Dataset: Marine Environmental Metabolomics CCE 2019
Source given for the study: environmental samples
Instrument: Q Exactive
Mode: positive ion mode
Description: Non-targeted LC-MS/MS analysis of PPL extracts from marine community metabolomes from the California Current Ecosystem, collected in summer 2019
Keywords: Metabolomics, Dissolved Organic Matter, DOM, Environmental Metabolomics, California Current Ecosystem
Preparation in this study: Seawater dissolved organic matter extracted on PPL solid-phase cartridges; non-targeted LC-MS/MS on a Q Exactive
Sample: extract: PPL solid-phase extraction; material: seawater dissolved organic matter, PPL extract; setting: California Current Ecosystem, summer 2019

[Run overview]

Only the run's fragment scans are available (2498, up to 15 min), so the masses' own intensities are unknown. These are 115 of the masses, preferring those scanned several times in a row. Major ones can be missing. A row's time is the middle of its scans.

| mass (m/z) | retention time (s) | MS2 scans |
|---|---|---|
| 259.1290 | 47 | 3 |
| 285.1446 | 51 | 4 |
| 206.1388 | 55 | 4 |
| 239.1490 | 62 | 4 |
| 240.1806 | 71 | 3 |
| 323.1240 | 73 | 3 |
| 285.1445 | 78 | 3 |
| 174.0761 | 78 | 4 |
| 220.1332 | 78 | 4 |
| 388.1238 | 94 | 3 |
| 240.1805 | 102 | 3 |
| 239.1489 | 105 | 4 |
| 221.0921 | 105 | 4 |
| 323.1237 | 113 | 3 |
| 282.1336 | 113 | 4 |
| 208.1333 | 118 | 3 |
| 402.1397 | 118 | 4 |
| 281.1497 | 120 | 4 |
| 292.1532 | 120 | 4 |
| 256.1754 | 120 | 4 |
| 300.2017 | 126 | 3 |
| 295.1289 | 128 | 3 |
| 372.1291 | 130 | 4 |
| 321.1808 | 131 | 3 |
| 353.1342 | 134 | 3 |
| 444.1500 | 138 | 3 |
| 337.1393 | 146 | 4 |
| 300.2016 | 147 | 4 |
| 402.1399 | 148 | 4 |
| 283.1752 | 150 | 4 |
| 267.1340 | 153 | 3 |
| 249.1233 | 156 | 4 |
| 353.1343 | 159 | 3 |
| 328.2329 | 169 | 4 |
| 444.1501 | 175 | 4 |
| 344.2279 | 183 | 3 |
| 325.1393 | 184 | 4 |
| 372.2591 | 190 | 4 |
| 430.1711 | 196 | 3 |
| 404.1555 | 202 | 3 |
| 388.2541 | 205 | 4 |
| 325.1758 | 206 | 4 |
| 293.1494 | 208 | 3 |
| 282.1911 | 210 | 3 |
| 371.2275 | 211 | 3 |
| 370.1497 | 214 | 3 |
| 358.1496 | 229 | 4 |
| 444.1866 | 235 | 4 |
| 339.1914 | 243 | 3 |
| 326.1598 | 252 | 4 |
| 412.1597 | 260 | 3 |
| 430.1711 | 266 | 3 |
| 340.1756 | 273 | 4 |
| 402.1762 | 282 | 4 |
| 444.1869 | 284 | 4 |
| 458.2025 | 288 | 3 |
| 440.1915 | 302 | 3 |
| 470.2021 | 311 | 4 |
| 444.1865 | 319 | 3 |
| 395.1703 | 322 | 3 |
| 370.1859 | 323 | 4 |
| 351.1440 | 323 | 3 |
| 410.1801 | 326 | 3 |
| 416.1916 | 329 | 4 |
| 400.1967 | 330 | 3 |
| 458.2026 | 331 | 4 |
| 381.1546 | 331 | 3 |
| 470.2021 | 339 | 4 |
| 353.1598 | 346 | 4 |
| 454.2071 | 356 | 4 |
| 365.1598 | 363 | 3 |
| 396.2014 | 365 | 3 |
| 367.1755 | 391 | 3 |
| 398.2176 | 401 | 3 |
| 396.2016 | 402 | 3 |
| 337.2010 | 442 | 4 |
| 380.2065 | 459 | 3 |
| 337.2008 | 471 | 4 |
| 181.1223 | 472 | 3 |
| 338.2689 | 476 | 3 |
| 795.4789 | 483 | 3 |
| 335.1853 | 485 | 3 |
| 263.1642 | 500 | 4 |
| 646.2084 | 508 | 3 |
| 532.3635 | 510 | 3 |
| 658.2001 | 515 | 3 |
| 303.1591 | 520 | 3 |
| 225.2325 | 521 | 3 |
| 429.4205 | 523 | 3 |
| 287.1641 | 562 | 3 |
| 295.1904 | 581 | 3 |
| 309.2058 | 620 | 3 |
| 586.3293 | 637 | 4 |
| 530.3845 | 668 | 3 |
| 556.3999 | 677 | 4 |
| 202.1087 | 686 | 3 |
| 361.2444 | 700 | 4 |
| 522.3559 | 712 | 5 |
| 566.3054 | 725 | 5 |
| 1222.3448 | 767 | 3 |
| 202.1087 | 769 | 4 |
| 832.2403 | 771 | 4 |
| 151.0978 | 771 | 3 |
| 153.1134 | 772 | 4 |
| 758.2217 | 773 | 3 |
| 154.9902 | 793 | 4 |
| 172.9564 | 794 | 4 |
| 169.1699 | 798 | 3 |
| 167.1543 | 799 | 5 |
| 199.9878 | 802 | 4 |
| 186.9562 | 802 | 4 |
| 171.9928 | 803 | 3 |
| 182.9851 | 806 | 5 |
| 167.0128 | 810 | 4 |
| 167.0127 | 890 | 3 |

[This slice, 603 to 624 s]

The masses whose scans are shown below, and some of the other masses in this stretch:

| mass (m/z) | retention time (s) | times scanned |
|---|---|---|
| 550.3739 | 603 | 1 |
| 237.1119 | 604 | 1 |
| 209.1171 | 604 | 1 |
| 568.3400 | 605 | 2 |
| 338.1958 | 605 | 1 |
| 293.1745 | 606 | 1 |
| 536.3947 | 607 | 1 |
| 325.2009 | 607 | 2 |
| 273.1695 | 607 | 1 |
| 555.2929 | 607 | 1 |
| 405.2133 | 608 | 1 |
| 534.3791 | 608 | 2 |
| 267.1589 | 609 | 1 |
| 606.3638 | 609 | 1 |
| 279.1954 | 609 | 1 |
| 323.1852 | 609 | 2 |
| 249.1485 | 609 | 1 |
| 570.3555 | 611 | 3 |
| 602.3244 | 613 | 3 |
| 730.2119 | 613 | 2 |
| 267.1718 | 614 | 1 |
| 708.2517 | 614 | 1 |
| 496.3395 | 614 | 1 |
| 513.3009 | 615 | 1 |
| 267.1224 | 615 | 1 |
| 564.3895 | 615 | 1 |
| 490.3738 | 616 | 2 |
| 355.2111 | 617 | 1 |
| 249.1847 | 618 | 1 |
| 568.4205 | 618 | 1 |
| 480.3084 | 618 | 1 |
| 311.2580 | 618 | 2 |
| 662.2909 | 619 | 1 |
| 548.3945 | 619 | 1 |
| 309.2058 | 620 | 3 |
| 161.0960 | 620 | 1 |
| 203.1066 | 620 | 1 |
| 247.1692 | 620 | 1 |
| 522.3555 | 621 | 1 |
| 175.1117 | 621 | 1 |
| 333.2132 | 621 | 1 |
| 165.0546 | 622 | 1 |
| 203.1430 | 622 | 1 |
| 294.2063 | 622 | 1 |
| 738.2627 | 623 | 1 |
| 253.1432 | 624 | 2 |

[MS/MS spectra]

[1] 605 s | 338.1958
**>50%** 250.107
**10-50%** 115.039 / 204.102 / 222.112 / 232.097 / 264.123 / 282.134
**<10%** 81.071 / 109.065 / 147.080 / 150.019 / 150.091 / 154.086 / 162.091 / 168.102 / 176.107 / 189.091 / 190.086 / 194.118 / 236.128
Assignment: C18H28NO5+; most likely C18H27NO5 as [M+H]+. No structure assigned.
Peak assignments:
m/z 282.134 C14H20NO5+ (loss of C4H8)
m/z 264.123 C14H18NO4+ (loss of C4H10O)
m/z 250.107 C13H16NO4+ (loss of C5H12O)
m/z 236.128 C13H18NO3+ (loss of C5H10O2)
m/z 222.112 C12H16NO3+ (loss of C6H12O2)
m/z 204.102 C12H14NO2+ (loss of C6H14O3)
m/z 194.118 C11H16NO2+ (loss of C7H12O3)
m/z 176.107 C11H14NO+ (loss of C7H14O4)
m/z 168.102 C9H14NO2+ (loss of C9H14O3)
m/z 115.039 C5H7O3+
m/z 109.065 C7H9O+
m/z 81.071 C6H9+

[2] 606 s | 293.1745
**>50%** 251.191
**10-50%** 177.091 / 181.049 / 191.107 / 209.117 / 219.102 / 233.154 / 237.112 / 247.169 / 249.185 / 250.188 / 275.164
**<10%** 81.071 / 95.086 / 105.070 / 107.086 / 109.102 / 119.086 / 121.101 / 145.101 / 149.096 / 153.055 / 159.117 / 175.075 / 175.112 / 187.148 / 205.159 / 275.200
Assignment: C17H25O4+; most likely C17H24O4 as [M+H]+. No structure assigned.
Peak assignments:
m/z 275.164 C17H23O3+ (loss of H2O)
m/z 249.185 C16H25O2+ (loss of CO2)
m/z 247.169 C16H23O2+ (loss of CH2O2)
m/z 237.112 C13H17O4+ (loss of C4H8)
m/z 233.154 C15H21O2+ (loss of C2H4O2)
m/z 219.102 C13H15O3+ (loss of C4H10O)
m/z 209.117 C12H17O3+ (loss of C5H8O)
m/z 205.159 C14H21O+ (loss of C3H4O3)
m/z 191.107 C12H15O2+ (loss of C5H10O2)
m/z 187.148 C14H19+ (loss of C3H6O4)
m/z 181.049 C9H9O4+ (loss of C8H16)
m/z 177.091 C11H13O2+ (loss of C6H12O2)
m/z 175.112 C12H15O+ (loss of C5H10O3)
m/z 175.075 C11H11O2+ (loss of C6H14O2)
m/z 159.117 C12H15+ (loss of C5H10O4)
m/z 153.055 C8H9O3+ (loss of C9H16O)
m/z 149.096 C10H13O+ (loss of C7H12O3)
m/z 121.101 C9H13+ (loss of C8H12O4)
m/z 119.086 C9H11+ (loss of C8H14O4)
m/z 109.102 C8H13+ (loss of C9H12O4)
m/z 107.086 C8H11+ (loss of C9H14O4)
m/z 105.070 C8H9+ (loss of C9H16O4)
m/z 95.086 C7H11+ (loss of C10H14O4)
m/z 81.071 C6H9+

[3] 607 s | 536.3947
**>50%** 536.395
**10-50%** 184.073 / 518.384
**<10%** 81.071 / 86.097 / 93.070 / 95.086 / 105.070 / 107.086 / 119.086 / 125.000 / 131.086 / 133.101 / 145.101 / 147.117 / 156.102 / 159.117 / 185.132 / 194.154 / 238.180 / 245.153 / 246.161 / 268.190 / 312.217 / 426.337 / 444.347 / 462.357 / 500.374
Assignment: Fragments with one fitting formula: 156.102 C8H14NO2+, 147.117 C11H15+, 131.086 C10H11+, 119.086 C9H11+, 107.086 C8H11+, 105.070 C8H9+, 95.086 C7H11+, 93.070 C7H9+, 86.097 C5H12N+, 81.071 C6H9+. No confident formula. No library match.

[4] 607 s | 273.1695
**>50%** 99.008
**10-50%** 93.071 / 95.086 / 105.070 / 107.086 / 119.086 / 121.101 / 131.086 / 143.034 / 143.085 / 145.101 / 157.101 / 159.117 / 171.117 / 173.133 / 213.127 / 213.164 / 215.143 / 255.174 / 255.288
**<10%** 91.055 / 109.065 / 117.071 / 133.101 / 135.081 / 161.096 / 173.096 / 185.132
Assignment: C14H25O5+; most likely C14H24O5 as [M+H]+. No structure assigned.
Peak assignments:
m/z 173.133 C13H17+
m/z 173.096 C12H13O+
m/z 171.117 C13H15+
m/z 161.096 C11H13O+
m/z 159.117 C12H15+
m/z 157.101 C12H13+
m/z 143.085 C11H11+
m/z 143.034 C6H7O4+ (loss of C8H18O)
m/z 135.081 C9H11O+
m/z 131.086 C10H11+
m/z 121.101 C9H13+ (loss of C5H12O5)
m/z 119.086 C9H11+
m/z 117.071 C9H9+
m/z 109.065 C7H9O+ (loss of C7H16O4)
m/z 107.086 C8H11+ (loss of C6H14O5)
m/z 105.070 C8H9+
m/z 99.008 C4H3O3+ (loss of C10H22O2)
m/z 95.086 C7H11+ (loss of C7H14O5)
m/z 93.071 C7H9+ (loss of C7H16O5)
m/z 91.055 C7H7+

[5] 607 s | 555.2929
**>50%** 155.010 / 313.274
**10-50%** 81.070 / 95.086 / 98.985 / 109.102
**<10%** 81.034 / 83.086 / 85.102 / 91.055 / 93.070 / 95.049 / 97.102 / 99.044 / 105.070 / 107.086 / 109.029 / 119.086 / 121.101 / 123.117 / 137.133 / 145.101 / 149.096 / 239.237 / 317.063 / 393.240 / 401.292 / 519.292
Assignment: Likely the lipid LPI 16:0 (C25H49O12P, [M+H-H2O]+).
Peak assignments:
m/z 313.274 C19H37O3+
m/z 239.237 C16H31O+
m/z 155.010 C3H8O5P+
m/z 123.117 C9H15+
m/z 109.102 C8H13+
m/z 109.029 C6H5O2+
m/z 98.985 H4O4P+
m/z 97.102 C7H13+
m/z 95.086 C7H11+
m/z 85.102 C6H13+
m/z 83.086 C6H11+
m/z 81.070 C6H9+
m/z 81.034 C5H5O+

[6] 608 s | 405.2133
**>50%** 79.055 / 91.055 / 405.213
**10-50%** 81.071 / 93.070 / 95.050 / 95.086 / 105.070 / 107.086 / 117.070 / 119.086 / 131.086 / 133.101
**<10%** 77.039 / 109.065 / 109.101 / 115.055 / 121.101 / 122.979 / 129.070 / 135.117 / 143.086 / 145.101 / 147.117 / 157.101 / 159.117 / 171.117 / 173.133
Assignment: Best ion formula, uncertain: C20H29N4O5+. The call may need more than this one scan.
Peak assignments:
m/z 405.213 precursor
m/z 171.117 C13H15+
m/z 159.117 C12H15+
m/z 157.101 C12H13+
m/z 147.117 C11H15+
m/z 143.086 C11H11+
m/z 131.086 C10H11+
m/z 129.070 C10H9+
m/z 121.101 C9H13+
m/z 119.086 C9H11+
m/z 117.070 C9H9+
m/z 109.101 C8H13+
m/z 107.086 C8H11+
m/z 105.070 C8H9+
m/z 95.086 C7H11+
m/z 95.050 C6H7O+
m/z 93.070 C7H9+
m/z 91.055 C7H7+
m/z 81.071 C6H9+
m/z 79.055 C6H7+

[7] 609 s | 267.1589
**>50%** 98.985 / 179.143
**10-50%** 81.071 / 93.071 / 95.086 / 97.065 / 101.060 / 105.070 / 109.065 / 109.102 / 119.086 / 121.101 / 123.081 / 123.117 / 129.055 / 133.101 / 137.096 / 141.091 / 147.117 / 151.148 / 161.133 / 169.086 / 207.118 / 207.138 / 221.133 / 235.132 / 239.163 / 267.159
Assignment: Ion formula C15H23O4+; adduct and structure open.
Peak assignments:
m/z 267.159 precursor
m/z 207.138 C13H19O2+ (loss of C2H4O2)
m/z 179.143 C12H19O+ (loss of C3H4O3)
m/z 169.086 C9H13O3+ (loss of C6H10O)
m/z 161.133 C12H17+ (loss of C3H6O4)
m/z 151.148 C11H19+ (loss of C4H4O4)
m/z 147.117 C11H15+ (loss of C4H8O4)
m/z 141.091 C8H13O2+ (loss of C7H10O2)
m/z 137.096 C9H13O+ (loss of C6H10O3)
m/z 129.055 C6H9O3+ (loss of C9H14O)
m/z 123.117 C9H15+ (loss of C6H8O4)
m/z 123.081 C8H11O+ (loss of C7H12O3)
m/z 121.101 C9H13+ (loss of C6H10O4)
m/z 119.086 C9H11+ (loss of C6H12O4)
m/z 109.102 C8H13+ (loss of C7H10O4)
m/z 109.065 C7H9O+ (loss of C8H14O3)
m/z 105.070 C8H9+ (loss of C7H14O4)
m/z 101.060 C5H9O2+ (loss of C10H14O2)
m/z 97.065 C6H9O+ (loss of C9H14O3)
m/z 95.086 C7H11+ (loss of C8H12O4)
m/z 93.071 C7H9+ (loss of C8H14O4)
m/z 81.071 C6H9+ (loss of C9H14O4)

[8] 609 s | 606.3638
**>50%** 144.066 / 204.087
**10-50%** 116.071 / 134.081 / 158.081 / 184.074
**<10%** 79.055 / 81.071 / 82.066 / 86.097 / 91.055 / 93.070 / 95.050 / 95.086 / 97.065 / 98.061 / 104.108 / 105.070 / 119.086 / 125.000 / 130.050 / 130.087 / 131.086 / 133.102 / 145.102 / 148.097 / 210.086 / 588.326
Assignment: Candidate ion formulas, none certain: C33H52NO9+ 0.78. Under C33H52NO9+: fragments: 204.087 C8H14NO5+, 158.081 C7H12NO3+, 97.065 C6H9O+. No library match.

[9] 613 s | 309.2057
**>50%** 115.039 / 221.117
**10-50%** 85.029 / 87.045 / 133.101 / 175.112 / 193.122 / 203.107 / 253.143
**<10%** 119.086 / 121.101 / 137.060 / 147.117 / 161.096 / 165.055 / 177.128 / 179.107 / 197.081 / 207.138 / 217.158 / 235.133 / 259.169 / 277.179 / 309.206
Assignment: C18H29O4+; most likely C18H28O4 as [M+H]+. No structure assigned.
Peak assignments:
m/z 309.206 precursor
m/z 259.169 C17H23O2+
m/z 253.143 C14H21O4+ (loss of C4H8)
m/z 221.117 C13H17O3+ (loss of C5H12O)
m/z 193.122 C12H17O2+ (loss of C6H12O2)
m/z 179.107 C11H15O2+ (loss of C7H14O2)
m/z 177.128 C12H17O+ (loss of C6H12O3)
m/z 175.112 C12H15O+ (loss of C6H14O3)
m/z 165.055 C9H9O3+ (loss of C9H20O)
m/z 161.096 C11H13O+ (loss of C7H16O3)
m/z 147.117 C11H15+ (loss of C7H14O4)
m/z 137.060 C8H9O2+ (loss of C10H20O2)
m/z 115.039 C5H7O3+ (loss of C13H22O)
m/z 87.045 C4H7O2+
m/z 85.029 C4H5O2+

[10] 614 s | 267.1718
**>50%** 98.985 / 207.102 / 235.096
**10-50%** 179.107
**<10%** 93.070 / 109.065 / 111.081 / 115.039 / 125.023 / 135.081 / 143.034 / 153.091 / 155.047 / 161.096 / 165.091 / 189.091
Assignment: [M+H]+ of C12H27O4P; best candidate, uncertain: Tributyl phosphate, CCCCOP(=O)(OCCCC)OCCCC. Much of the strong signal is not assigned to this ion.

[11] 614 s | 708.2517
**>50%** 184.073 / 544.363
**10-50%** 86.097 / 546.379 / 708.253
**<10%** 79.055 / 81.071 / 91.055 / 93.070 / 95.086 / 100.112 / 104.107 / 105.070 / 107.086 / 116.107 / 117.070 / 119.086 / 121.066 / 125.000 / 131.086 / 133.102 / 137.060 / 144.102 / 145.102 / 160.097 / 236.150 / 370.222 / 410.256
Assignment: Fragments with one fitting formula: 144.102 C7H14NO2+, 105.070 C8H9+, 104.107 C5H14NO+, 100.112 C6H14N+, 95.086 C7H11+, 93.070 C7H9+, 91.055 C7H7+, 86.097 C5H12N+. No confident formula. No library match.

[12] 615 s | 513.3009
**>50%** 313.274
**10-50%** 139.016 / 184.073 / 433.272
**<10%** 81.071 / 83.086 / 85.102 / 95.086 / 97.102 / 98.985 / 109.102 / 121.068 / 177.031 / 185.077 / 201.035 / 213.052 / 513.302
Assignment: Fragments with one fitting formula: 95.086 C7H11+. Candidate ion formulas, none certain: C29H46NaO4S+ 0.11. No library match.

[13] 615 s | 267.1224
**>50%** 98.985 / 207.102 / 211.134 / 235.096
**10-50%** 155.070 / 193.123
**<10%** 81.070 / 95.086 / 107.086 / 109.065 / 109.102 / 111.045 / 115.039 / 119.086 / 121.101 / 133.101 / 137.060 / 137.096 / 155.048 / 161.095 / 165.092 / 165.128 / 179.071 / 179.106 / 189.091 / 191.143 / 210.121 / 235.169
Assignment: Best ion formula, uncertain: C14H19O5+.
Peak assignments:
m/z 235.096 C13H15O4+ (loss of CH4O)
m/z 211.134 C12H19O3+ (loss of C2O2)
m/z 207.102 C12H15O3+ (loss of C2H4O2)
m/z 193.123 C12H17O2+ (loss of C2H2O3)
m/z 189.091 C12H13O2+ (loss of C2H6O3)
m/z 179.106 C11H15O2+ (loss of C3H4O3)
m/z 179.071 C10H11O3+ (loss of C4H8O2)
m/z 165.128 C11H17O+ (loss of C3H2O4)
m/z 155.070 C8H11O3+ (loss of C6H8O2)
m/z 137.060 C8H9O2+ (loss of C6H10O3)
m/z 119.086 C9H11+ (loss of C5H8O5)
m/z 115.039 C5H7O3+ (loss of C9H12O2)
m/z 111.045 C6H7O2+ (loss of C8H12O3)
m/z 109.102 C8H13+ (loss of C6H6O5)
m/z 109.065 C7H9O+ (loss of C7H10O4)
m/z 95.086 C7H11+ (loss of C7H8O5)
m/z 81.070 C6H9+ (loss of C8H10O5)

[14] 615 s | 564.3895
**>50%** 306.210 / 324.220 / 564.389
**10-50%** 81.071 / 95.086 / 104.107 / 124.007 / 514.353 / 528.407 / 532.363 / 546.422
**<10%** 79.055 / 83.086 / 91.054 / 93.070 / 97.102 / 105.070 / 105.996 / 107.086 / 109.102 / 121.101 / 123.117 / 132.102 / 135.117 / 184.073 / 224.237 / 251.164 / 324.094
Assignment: Best ion formula, uncertain: C32H54NO7+. Another ion of the same compound would help confirm this. Much of the strong signal is not assigned to this ion.

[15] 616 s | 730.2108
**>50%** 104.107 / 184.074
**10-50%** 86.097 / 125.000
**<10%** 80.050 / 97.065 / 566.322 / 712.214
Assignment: Candidate ion formulas, none certain: C36H37NNaO14+ 0.55. The first would be C36H37NO14 as [M+Na]+. Under C36H37NNaO14+: fragment formulas: 104.107 C5H14NO+, 86.097 C5H12N+. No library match.

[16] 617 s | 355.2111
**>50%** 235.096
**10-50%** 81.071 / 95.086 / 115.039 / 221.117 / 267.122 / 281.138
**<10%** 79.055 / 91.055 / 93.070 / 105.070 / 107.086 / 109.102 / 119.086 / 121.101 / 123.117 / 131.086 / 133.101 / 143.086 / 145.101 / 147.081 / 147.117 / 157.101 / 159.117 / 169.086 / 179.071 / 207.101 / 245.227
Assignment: Best ion formula, uncertain: C19H31O6+. The call may need more than this one scan.
Peak assignments:
m/z 281.138 C15H21O5+ (loss of C4H10O)
m/z 221.117 C13H17O3+ (loss of C6H14O3)
m/z 179.071 C10H11O3+ (loss of C9H20O3)
m/z 169.086 C9H13O3+ (loss of C10H18O3)
m/z 159.117 C12H15+ (loss of C7H16O6)
m/z 157.101 C12H13+
m/z 147.117 C11H15+
m/z 147.081 C10H11O+
m/z 143.086 C11H11+
m/z 131.086 C10H11+
m/z 123.117 C9H15+
m/z 121.101 C9H13+
m/z 119.086 C9H11+
m/z 115.039 C5H7O3+
m/z 109.102 C8H13+
m/z 107.086 C8H11+
m/z 105.070 C8H9+
m/z 95.086 C7H11+
m/z 93.070 C7H9+
m/z 91.055 C7H7+
m/z 81.071 C6H9+
m/z 79.055 C6H7+

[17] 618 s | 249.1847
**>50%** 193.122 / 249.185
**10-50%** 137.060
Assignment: [M+H]+ of C16H24O2, probably 3',5'-Bis(tert-butyl)-4'-hydroxyacetophenone, CC(=O)c1cc(C(C)(C)C)c(O)c(C(C)(C)C)c1.
Peak assignments:
m/z 249.185 precursor
m/z 193.122 C12H17O2+ from *c1cc(C(C)=O)cc(C(C)(C)C)c1O
m/z 137.060 C8H9O2+ (loss of C8H16)
Possible structures for C16H24O2 [M+H]+ (probability):
3',5'-Bis(tert-butyl)-4'-hydroxyacetophenone, CC(=O)c1cc(C(C)(C)C)c(O)c(C(C)(C)C)c1: 86%
1-(3,5-dibutyl-4-hydroxyphenyl)ethanone, CCCCc1cc(C(C)=O)cc(CCCC)c1O: 4%
something else: 10%

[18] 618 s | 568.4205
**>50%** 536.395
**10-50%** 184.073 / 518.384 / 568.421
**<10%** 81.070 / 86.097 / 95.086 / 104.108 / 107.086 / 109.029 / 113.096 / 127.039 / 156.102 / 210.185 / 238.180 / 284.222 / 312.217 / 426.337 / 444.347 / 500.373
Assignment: Best ion formula, uncertain: C32H58NO7+.
Peak assignments:
m/z 568.421 precursor
m/z 536.395 C31H54NO6+ (loss of CH4O)
m/z 518.384 C31H52NO5+
m/z 238.180 C14H24NO2+
m/z 210.185 C13H24NO+

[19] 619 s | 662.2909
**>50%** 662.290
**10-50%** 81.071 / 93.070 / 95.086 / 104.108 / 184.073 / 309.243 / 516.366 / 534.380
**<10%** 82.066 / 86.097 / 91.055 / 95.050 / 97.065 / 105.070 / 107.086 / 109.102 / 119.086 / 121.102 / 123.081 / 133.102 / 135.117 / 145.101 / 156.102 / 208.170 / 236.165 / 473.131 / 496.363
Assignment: Fragments with one fitting formula: 156.102 C8H14NO2+, 135.117 C10H15+, 123.081 C8H11O+, 121.102 C9H13+, 119.086 C9H11+, 109.102 C8H13+, 107.086 C8H11+, 105.070 C8H9+, 104.108 C5H14NO+, 97.065 C6H9O+, 95.086 C7H11+, 95.050 C6H7O+, 93.070 C7H9+, 91.055 C7H7+, 86.097 C5H12N+, 82.066 C5H8N+, 81.071 C6H9+. No confident formula. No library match.

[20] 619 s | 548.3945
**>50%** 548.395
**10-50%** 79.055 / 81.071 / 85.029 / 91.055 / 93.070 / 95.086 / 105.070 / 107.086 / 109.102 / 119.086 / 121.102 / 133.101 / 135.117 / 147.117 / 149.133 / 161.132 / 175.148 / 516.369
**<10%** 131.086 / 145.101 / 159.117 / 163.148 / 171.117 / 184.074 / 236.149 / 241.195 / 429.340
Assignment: Level 3: LDGTS 22:5 | C32H53NO6 | [M+H]+.
Peak assignments:
m/z 548.395 precursor
m/z 516.369 C31H50NO5+ (loss of CH4O)
m/z 429.340 C31H43N+•
m/z 241.195 C18H25+
m/z 236.149 C10H22NO5+
m/z 175.148 C13H19+
m/z 171.117 C13H15+
m/z 163.148 C12H19+
m/z 161.132 C12H17+
m/z 159.117 C12H15+
m/z 149.133 C11H17+
m/z 147.117 C11H15+
m/z 135.117 C10H15+
m/z 131.086 C10H11+
m/z 121.102 C9H13+
m/z 119.086 C9H11+
m/z 109.102 C8H13+
m/z 107.086 C8H11+
m/z 105.070 C8H9+
m/z 95.086 C7H11+
m/z 93.070 C7H9+
m/z 91.055 C7H7+
m/z 85.029 C4H5O2+
m/z 81.071 C6H9+
m/z 79.055 C6H7+

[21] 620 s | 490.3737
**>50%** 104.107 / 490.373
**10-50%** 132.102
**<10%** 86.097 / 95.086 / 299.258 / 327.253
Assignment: [M+H]+ of C26H51NO7; probably LDGCC 16:0, CCCCCCCCCCCCCCCC(=O)OCC(O)COC(OCC[N+](C)(C)C)C(=O)[O-] or a near isomer.
Peak assignments:
m/z 490.373 precursor
m/z 132.102 C6H14NO2+
m/z 104.107 C5H14NO+

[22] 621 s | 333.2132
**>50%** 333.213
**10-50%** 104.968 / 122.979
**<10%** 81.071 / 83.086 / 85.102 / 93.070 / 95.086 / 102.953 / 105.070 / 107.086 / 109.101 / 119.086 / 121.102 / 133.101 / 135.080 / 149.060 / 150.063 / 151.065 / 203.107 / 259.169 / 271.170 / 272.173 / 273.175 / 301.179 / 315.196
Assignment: Fragments with one fitting formula: 119.086 C9H11+, 85.102 C6H13+. No confident formula. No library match.

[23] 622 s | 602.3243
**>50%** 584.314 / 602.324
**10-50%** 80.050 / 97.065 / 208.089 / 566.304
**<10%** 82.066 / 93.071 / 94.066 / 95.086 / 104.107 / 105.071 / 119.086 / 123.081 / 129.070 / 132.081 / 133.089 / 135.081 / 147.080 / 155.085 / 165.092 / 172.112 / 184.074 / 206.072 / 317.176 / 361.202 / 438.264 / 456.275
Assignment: Precursor loses H2O to 584.314, 2 H2O to 566.304. Candidate ion formulas, none certain: C33H49NO7P+ 0.82. The first would be C33H48NO7P as [M+H]+. Under C33H49NO7P+: fragments: 584.314 C33H47NO6P+, 566.304 C33H45NO5P+, 438.264 C27H36NO4+, 317.176 C19H25O4+, 184.074 C5H15NO4P+, 155.085 C12H11+, 147.080 C10H11O+, 132.081 C9H10N+, 129.070 C10H9+, 104.107 C5H14NO+, 97.065 C6H9O+, 94.066 C6H8N+, 93.071 C7H9+, 82.066 C5H8N+, 80.050 C5H6N+. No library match.

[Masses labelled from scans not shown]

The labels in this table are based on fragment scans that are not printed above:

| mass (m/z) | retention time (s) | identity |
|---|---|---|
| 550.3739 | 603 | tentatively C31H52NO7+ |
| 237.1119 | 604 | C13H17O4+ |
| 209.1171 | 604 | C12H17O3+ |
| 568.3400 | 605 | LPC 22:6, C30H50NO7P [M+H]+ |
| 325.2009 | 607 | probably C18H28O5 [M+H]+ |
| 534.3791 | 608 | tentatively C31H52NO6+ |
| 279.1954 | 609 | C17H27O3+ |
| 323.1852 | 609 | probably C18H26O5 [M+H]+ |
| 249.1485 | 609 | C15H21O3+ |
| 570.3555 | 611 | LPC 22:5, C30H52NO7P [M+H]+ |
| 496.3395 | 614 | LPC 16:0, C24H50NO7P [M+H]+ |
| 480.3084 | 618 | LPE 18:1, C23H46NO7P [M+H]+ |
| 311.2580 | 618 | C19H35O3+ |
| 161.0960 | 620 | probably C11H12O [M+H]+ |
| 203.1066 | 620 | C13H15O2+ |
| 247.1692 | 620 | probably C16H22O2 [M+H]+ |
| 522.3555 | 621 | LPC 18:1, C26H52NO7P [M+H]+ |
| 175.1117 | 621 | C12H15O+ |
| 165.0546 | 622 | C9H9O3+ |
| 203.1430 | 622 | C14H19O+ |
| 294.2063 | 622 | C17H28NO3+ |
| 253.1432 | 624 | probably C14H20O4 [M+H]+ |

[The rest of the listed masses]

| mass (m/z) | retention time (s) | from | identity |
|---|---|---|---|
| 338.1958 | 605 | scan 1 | probably C18H27NO5 [M+H]+ |
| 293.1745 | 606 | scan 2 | probably C17H24O4 [M+H]+ |
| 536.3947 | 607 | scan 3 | unassigned |
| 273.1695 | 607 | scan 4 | probably C14H24O5 [M+H]+ |
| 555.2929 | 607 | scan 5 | likely LPI 16:0, C25H49O12P [M+H-H2O]+ |
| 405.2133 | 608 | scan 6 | tentatively C20H29N4O5+ |
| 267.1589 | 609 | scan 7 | C15H23O4+ |
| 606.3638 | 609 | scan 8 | unassigned |
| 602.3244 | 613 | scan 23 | unassigned |
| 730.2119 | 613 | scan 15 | unassigned |
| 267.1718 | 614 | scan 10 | tentatively Tributyl phosphate, C12H27O4P [M+H]+ (the spectrum may be mixed), usually a lab contaminant |
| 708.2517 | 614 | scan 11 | unassigned |
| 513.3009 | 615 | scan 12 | unassigned |
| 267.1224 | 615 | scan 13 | tentatively C14H19O5+ |
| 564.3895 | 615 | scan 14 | tentatively C32H54NO7+ (the spectrum may be mixed) |
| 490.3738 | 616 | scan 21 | likely LDGCC 16:0 or an isomer, C26H51NO7 [M+H]+ |
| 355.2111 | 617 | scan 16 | tentatively C19H31O6+ |
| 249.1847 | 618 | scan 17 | likely 3',5'-Bis(tert-butyl)-4'-hydroxyacetophenone, C16H24O2 [M+H]+, usually a lab contaminant |
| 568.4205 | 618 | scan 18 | tentatively C32H58NO7+ |
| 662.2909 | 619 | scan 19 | unassigned |
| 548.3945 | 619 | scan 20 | LDGTS 22:5, C32H53NO6 [M+H]+ |
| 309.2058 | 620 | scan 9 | probably C18H28O4 [M+H]+ |
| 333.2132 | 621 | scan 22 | unassigned |
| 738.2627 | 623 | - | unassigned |